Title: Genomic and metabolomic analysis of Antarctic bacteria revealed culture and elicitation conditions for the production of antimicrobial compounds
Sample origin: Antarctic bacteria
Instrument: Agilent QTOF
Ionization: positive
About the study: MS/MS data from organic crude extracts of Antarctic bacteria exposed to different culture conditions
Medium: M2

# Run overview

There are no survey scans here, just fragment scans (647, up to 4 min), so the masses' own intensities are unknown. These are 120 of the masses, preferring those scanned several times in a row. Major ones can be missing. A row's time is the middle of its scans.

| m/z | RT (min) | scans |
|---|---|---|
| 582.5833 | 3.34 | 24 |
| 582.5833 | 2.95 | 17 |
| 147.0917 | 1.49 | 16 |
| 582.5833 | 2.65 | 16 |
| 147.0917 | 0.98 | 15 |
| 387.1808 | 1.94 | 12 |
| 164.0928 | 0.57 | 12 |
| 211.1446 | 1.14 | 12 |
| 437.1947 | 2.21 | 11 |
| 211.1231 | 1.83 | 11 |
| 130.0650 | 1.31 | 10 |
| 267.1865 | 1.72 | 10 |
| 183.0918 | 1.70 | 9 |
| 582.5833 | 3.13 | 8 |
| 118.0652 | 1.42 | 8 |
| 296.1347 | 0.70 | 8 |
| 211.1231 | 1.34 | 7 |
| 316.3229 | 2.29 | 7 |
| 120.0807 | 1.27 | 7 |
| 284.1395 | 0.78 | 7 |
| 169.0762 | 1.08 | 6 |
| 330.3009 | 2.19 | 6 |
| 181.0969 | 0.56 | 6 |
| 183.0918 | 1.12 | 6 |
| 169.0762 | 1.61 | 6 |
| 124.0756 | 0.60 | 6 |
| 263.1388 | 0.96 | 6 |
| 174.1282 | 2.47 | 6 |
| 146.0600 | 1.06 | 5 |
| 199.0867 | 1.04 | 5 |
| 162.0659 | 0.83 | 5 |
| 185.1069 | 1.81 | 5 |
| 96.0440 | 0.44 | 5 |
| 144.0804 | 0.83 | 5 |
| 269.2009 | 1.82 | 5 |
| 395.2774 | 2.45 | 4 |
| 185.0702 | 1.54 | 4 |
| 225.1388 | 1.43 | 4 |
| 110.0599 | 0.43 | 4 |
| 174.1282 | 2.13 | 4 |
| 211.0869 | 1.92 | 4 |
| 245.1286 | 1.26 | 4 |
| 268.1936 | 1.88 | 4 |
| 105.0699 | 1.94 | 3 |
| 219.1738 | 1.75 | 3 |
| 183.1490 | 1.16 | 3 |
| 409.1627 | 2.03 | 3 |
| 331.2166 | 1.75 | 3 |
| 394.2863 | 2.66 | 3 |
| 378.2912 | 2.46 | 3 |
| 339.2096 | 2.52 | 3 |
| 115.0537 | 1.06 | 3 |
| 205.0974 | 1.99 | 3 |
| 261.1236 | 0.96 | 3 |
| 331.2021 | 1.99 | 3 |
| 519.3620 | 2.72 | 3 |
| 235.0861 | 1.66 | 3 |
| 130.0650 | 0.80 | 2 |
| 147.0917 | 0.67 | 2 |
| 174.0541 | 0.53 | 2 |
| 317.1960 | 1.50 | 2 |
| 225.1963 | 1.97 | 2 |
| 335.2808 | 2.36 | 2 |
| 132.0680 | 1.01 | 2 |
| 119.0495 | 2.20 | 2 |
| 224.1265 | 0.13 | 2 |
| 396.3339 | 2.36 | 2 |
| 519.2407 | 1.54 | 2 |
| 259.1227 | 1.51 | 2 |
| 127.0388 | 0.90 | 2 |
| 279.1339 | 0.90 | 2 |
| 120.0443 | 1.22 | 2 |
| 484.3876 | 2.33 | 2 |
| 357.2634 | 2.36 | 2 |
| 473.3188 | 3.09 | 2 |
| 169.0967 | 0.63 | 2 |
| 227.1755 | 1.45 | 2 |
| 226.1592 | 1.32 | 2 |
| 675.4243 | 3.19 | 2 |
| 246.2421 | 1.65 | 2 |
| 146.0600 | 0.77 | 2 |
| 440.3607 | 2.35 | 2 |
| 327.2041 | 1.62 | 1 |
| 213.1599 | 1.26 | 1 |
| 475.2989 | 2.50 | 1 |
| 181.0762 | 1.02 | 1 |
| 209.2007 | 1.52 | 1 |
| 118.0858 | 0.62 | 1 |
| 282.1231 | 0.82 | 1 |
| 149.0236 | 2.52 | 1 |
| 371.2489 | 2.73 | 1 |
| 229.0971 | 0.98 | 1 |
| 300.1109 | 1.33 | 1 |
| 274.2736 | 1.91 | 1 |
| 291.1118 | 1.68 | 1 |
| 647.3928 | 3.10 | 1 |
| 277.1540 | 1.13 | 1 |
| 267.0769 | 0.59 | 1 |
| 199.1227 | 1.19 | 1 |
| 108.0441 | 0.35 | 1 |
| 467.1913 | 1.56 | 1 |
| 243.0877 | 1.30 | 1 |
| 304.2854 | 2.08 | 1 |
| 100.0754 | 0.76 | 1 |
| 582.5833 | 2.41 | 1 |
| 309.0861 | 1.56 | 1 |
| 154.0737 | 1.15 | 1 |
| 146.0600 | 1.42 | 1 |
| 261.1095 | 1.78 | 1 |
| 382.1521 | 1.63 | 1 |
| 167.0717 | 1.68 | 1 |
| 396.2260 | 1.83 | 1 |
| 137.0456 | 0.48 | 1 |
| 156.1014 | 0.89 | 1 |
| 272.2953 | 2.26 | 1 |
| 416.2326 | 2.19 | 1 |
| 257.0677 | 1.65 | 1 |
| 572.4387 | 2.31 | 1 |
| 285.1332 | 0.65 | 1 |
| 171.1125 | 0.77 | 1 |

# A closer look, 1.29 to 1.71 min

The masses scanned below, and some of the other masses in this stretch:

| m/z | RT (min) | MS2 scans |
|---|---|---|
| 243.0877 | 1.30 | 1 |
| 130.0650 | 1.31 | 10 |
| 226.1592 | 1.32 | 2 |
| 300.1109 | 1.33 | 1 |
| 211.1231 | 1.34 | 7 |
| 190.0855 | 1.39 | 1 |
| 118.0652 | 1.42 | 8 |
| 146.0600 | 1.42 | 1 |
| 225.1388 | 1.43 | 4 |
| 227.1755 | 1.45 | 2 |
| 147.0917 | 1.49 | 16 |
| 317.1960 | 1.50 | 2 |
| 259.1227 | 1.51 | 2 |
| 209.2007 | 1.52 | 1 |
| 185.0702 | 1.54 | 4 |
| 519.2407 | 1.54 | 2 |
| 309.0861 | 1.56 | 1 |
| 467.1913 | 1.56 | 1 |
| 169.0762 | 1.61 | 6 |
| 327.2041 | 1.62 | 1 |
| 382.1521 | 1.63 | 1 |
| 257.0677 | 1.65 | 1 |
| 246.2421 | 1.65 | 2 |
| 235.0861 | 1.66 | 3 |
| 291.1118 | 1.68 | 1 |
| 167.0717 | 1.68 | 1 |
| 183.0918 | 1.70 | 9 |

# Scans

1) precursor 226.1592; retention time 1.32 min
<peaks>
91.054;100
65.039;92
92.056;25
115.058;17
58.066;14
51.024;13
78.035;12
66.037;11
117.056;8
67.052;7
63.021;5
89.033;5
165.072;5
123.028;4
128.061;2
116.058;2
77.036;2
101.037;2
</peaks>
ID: Assigned ions: 91.054 C7H7+, 78.035 C5H4N+, 67.052 C5H7+, 65.039 C5H5+, 58.066 C3H8N+, 51.024 C4H3+. Ion formula C16H20N+; adduct and structure open. Likely class: Benzene and substituted derivatives.

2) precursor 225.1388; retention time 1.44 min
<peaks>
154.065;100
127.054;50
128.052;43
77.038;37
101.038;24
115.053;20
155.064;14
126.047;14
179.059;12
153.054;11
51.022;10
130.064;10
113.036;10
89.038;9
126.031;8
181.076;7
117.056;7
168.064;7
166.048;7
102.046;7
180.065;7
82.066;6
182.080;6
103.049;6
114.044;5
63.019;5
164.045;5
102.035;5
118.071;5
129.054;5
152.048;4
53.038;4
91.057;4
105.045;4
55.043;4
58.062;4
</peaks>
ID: Fragments: 154.065 C11H8N+, 127.054 C10H7+, 77.038 C6H5+. C15H17N2+; most likely C15H16N2 as [M+H]+. No structure assigned.
Ranked candidates for C15H16N2 [M+H]+: 1-butyl-9H-pyrido[3,4-b]indole, CCCCc1nccc2c1[nH]c1ccccc12 23%; 1-(2-methylpropyl)-9H-pyrido[3,4-b]indole, CC(C)Cc1nccc2c1[nH]c1ccccc12 17%; something else 60%

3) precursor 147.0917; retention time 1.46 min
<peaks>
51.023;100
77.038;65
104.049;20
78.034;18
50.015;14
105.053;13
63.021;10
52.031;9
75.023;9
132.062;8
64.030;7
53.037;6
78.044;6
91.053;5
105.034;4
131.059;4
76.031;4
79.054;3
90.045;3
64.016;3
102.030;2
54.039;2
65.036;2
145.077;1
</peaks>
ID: Assigned product ions: 104.049 C7H6N+, 77.038 C6H5+, 51.023 C4H3+. Likely Dimethylbenzimidazole, Cc1cc2nc[nH]c2cc1C (C9H10N2, [M+H]+).
Ranked candidates for C9H10N2 [M+H]+: Dimethylbenzimidazole, Cc1cc2nc[nH]c2cc1C 71%; something else 29%

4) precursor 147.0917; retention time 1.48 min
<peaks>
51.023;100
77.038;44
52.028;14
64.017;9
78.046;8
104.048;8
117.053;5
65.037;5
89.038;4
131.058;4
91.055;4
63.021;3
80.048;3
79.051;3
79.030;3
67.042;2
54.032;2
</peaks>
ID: Assigned product ions: 77.038 C6H5+, 64.017 C4H2N+, 51.023 C4H3+. Likely Dimethylbenzimidazole, Cc1cc2nc[nH]c2cc1C (C9H10N2, [M+H]+).
Ranked candidates for C9H10N2 [M+H]+: Dimethylbenzimidazole, Cc1cc2nc[nH]c2cc1C 72%; something else 28%

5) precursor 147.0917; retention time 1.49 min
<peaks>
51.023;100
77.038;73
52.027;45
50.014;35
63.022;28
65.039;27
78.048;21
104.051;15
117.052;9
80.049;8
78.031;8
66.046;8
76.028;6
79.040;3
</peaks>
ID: Assigned product ions: 77.038 C6H5+, 51.023 C4H3+. [M+H]+ of C9H10N2; best candidate, uncertain: Dimethylbenzimidazole, Cc1cc2nc[nH]c2cc1C.
Ranked candidates for C9H10N2 [M+H]+: Dimethylbenzimidazole, Cc1cc2nc[nH]c2cc1C 51%; 1,3-Dimethylpyrrolo[1,2-a]pyrazine, Cc1cn2cccc2c(C)n1 6%; 3,4-Dimethylpyrrolo[1,2-a]pyrazine, Cc1ncc2cccn2c1C 5%; something else 38%

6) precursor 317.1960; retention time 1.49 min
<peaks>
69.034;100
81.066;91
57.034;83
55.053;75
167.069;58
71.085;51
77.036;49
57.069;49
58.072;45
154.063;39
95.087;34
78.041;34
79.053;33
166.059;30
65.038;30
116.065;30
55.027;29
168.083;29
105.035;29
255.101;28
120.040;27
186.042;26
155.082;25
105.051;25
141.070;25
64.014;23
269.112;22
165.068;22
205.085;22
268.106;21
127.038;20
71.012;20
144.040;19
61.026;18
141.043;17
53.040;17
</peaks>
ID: Low-mass fragments fit 95.087 C7H11+, 71.085 C5H11+, 57.069 C4H9+, 57.034 C3H5O+, 55.053 C4H7+.

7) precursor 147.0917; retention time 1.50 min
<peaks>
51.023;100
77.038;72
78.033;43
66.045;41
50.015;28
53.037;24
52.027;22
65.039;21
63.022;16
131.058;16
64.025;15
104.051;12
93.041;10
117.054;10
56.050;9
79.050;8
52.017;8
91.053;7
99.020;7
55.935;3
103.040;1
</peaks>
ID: Assigned product ions: 78.033 C5H4N+, 77.038 C6H5+, 65.039 C5H5+, 63.022 C5H3+, 53.037 C4H5+, 51.023 C4H3+. [M+H]+ of C9H10N2; best candidate, uncertain: Dimethylbenzimidazole, Cc1cc2nc[nH]c2cc1C.
Ranked candidates for C9H10N2 [M+H]+: Dimethylbenzimidazole, Cc1cc2nc[nH]c2cc1C 51%; 1,3-Dimethylpyrrolo[1,2-a]pyrazine, Cc1cn2cccc2c(C)n1 6%; 3,4-Dimethylpyrrolo[1,2-a]pyrazine, Cc1ncc2cccn2c1C 5%; something else 38%

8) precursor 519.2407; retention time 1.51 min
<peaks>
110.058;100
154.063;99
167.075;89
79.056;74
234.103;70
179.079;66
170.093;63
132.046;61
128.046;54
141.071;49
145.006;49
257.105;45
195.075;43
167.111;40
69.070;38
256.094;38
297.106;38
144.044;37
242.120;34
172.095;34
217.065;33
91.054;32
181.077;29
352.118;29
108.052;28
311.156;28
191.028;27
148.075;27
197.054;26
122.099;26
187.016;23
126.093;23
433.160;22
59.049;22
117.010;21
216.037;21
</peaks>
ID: Low-mass fragments fit 79.056 C6H7+, 69.070 C5H9+, 59.049 C3H7O+.

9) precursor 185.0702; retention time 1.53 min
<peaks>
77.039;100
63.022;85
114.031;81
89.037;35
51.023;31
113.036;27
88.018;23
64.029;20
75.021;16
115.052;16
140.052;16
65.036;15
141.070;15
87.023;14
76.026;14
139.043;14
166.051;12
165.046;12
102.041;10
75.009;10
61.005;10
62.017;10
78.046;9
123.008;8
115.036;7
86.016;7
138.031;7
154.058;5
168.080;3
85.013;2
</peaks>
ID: C11H9N2O+; most likely C11H8N2O as [M+H]+. No structure assigned. This scan alone may not settle the call.

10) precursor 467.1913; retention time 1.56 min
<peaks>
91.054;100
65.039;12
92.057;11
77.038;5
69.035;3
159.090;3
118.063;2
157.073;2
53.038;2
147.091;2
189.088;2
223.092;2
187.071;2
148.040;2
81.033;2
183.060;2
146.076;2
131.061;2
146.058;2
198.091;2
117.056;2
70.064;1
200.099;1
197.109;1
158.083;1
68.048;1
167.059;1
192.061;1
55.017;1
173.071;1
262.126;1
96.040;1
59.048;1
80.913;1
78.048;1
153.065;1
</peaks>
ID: Tentative formulas, best first: C24H27N4O6+ 0.09. Low-mass fragments fit 77.038 C6H5+, 65.039 C5H5+.

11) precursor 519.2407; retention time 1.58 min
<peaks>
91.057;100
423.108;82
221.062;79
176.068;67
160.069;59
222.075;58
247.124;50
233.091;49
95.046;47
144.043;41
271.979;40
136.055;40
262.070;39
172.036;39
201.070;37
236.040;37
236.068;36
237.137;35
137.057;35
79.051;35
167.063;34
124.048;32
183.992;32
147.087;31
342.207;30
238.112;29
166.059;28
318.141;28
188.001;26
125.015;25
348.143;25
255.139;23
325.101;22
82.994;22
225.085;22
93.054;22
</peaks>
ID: Low-mass fragments fit 93.054 C3H9O3+.

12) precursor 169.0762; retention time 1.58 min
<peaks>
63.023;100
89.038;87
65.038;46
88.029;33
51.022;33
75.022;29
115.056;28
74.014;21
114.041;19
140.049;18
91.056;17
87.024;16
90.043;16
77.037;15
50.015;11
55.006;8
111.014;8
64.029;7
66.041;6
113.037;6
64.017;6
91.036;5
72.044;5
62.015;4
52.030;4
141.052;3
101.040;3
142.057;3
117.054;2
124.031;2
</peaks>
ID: Assigned product ions: 140.049 C10H6N+, 89.038 C7H5+, 77.037 C6H5+, 65.038 C5H5+, 63.023 C5H3+, 51.022 C4H3+. [M+H]+ of C11H8N2; best candidate, uncertain: Norharman, c1ccc2c(c1)[nH]c1cnccc12.
Ranked candidates for C11H8N2 [M+H]+: Norharman, c1ccc2c(c1)[nH]c1cnccc12 53%; C1=Cc2c[nH]c3cccc(c23)C=N1 4%; something else 43%

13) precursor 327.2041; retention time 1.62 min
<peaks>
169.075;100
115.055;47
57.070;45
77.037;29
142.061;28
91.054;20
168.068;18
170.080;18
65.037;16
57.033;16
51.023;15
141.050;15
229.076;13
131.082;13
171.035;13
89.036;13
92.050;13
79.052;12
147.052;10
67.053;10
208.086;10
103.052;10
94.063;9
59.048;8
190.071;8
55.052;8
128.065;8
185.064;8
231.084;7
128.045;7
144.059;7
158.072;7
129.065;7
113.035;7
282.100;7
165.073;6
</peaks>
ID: Low-mass fragments fit 92.050 C6H6N+, 59.048 C3H7O+, 57.070 C4H9+, 57.033 C3H5O+.

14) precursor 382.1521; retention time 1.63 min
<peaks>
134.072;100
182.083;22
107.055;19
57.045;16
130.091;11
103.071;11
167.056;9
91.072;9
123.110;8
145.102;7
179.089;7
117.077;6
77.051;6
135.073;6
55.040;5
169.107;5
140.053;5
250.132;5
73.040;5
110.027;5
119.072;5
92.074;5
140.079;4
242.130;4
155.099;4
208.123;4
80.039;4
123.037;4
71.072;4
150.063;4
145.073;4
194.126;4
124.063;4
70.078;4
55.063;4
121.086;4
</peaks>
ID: [M+H]+ of C16H23N5O4S; best candidate, uncertain: CSc1nc(NCC=C(C)C)c2ncn(C3OC(CO)C(O)C3O)c2n1. This scan alone may not settle the call.
Ranked candidates for C16H23N5O4S [M+H]+: CSc1nc(NCC=C(C)C)c2ncn(C3OC(CO)C(O)C3O)c2n1 58%; something else 42%

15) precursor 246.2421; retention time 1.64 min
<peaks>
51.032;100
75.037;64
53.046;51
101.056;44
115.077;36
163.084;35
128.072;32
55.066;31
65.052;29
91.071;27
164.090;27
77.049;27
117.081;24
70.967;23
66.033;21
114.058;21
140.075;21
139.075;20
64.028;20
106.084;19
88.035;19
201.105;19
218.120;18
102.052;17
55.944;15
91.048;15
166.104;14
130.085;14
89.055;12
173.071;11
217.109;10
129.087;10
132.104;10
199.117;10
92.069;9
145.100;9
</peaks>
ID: Tentative composition C14H32NO2+. This scan alone may not settle the call. Some main peaks are unassigned, so the spectrum may be mixed.

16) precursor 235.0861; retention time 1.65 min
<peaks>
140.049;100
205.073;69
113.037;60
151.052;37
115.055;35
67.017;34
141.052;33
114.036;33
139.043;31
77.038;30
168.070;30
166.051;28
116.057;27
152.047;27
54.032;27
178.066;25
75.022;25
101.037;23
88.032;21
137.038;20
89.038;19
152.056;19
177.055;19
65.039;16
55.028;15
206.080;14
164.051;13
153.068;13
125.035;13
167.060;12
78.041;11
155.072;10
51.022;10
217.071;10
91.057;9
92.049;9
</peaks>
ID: Fragment formulas: 140.049 C10H6N+, 113.037 C9H5+. C15H11N2O+; most likely C15H10N2O as [M+H]+. No structure assigned.
Ranked candidates for C15H10N2O [M+H]+: Cc1cc(=O)c2nccc3c4ccccc4n1c23 16%; something else 84%

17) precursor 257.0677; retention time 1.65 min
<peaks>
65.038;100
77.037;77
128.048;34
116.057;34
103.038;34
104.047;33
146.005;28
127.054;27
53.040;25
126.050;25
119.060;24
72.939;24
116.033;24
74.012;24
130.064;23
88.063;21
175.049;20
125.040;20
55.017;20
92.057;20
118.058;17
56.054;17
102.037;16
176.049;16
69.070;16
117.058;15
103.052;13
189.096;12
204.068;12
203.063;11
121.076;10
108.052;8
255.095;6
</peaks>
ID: Elutes with scan 16, and the two masses fit one molecule, C15H10N2O, as [M+H]+ there and [M+Na]+ here. The ion is then C15H10N2NaO+.

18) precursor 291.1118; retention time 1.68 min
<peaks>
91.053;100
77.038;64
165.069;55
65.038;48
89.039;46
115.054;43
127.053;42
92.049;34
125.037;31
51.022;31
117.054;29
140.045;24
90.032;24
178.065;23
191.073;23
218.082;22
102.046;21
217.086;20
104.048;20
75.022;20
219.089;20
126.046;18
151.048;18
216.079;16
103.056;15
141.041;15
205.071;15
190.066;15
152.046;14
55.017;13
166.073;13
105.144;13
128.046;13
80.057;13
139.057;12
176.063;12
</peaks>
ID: Losses from the precursor: C2H5NO2 to 216.079. Low-mass fragments fit 115.054 C9H7+, 89.039 C7H5+, 77.038 C6H5+, 55.017 C3H3O+.

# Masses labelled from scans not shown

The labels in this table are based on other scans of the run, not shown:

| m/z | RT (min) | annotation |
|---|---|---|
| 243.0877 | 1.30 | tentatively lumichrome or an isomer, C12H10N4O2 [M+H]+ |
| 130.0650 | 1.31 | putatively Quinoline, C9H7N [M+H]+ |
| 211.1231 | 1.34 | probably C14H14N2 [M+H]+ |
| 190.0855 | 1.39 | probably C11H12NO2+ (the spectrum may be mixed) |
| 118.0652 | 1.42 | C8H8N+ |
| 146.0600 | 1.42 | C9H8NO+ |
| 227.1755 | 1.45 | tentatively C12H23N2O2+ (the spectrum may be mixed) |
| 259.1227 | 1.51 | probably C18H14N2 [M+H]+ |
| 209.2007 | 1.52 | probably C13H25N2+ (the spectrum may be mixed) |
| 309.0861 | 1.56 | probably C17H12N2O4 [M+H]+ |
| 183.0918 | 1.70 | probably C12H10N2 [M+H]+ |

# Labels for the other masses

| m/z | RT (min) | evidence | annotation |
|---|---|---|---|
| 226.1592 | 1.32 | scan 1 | C16H20N+ |
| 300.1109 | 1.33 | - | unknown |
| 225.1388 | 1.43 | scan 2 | probably C15H16N2 [M+H]+ |
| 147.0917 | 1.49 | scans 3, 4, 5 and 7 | likely Dimethylbenzimidazole, C9H10N2 [M+H]+ |
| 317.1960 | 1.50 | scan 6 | unknown |
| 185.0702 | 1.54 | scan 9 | probably C11H8N2O [M+H]+ |
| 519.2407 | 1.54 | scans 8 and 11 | unknown |
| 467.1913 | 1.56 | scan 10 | unknown |
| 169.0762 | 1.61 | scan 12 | tentatively Norharman, C11H8N2 [M+H]+ |
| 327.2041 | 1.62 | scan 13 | unknown |
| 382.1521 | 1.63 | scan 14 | tentatively CSc1nc(NCC=C(C)C)c2ncn(C3OC(CO)C(O)C3O)c2n1, C16H23N5O4S [M+H]+ |
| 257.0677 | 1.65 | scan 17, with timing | probably [M+Na]+ of the molecule that gives 235.0861 (C15H10N2O) |
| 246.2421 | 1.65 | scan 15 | tentatively C14H32NO2+ (the spectrum may be mixed) |
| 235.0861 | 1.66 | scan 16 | probably C15H10N2O [M+H]+ |
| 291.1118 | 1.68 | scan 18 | unknown |
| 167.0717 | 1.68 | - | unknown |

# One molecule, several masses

- At 1.66 min, 2 masses probably come from one molecule, C15H10N2O: 235.0861 [M+H]+ and 257.0677 [M+Na]+.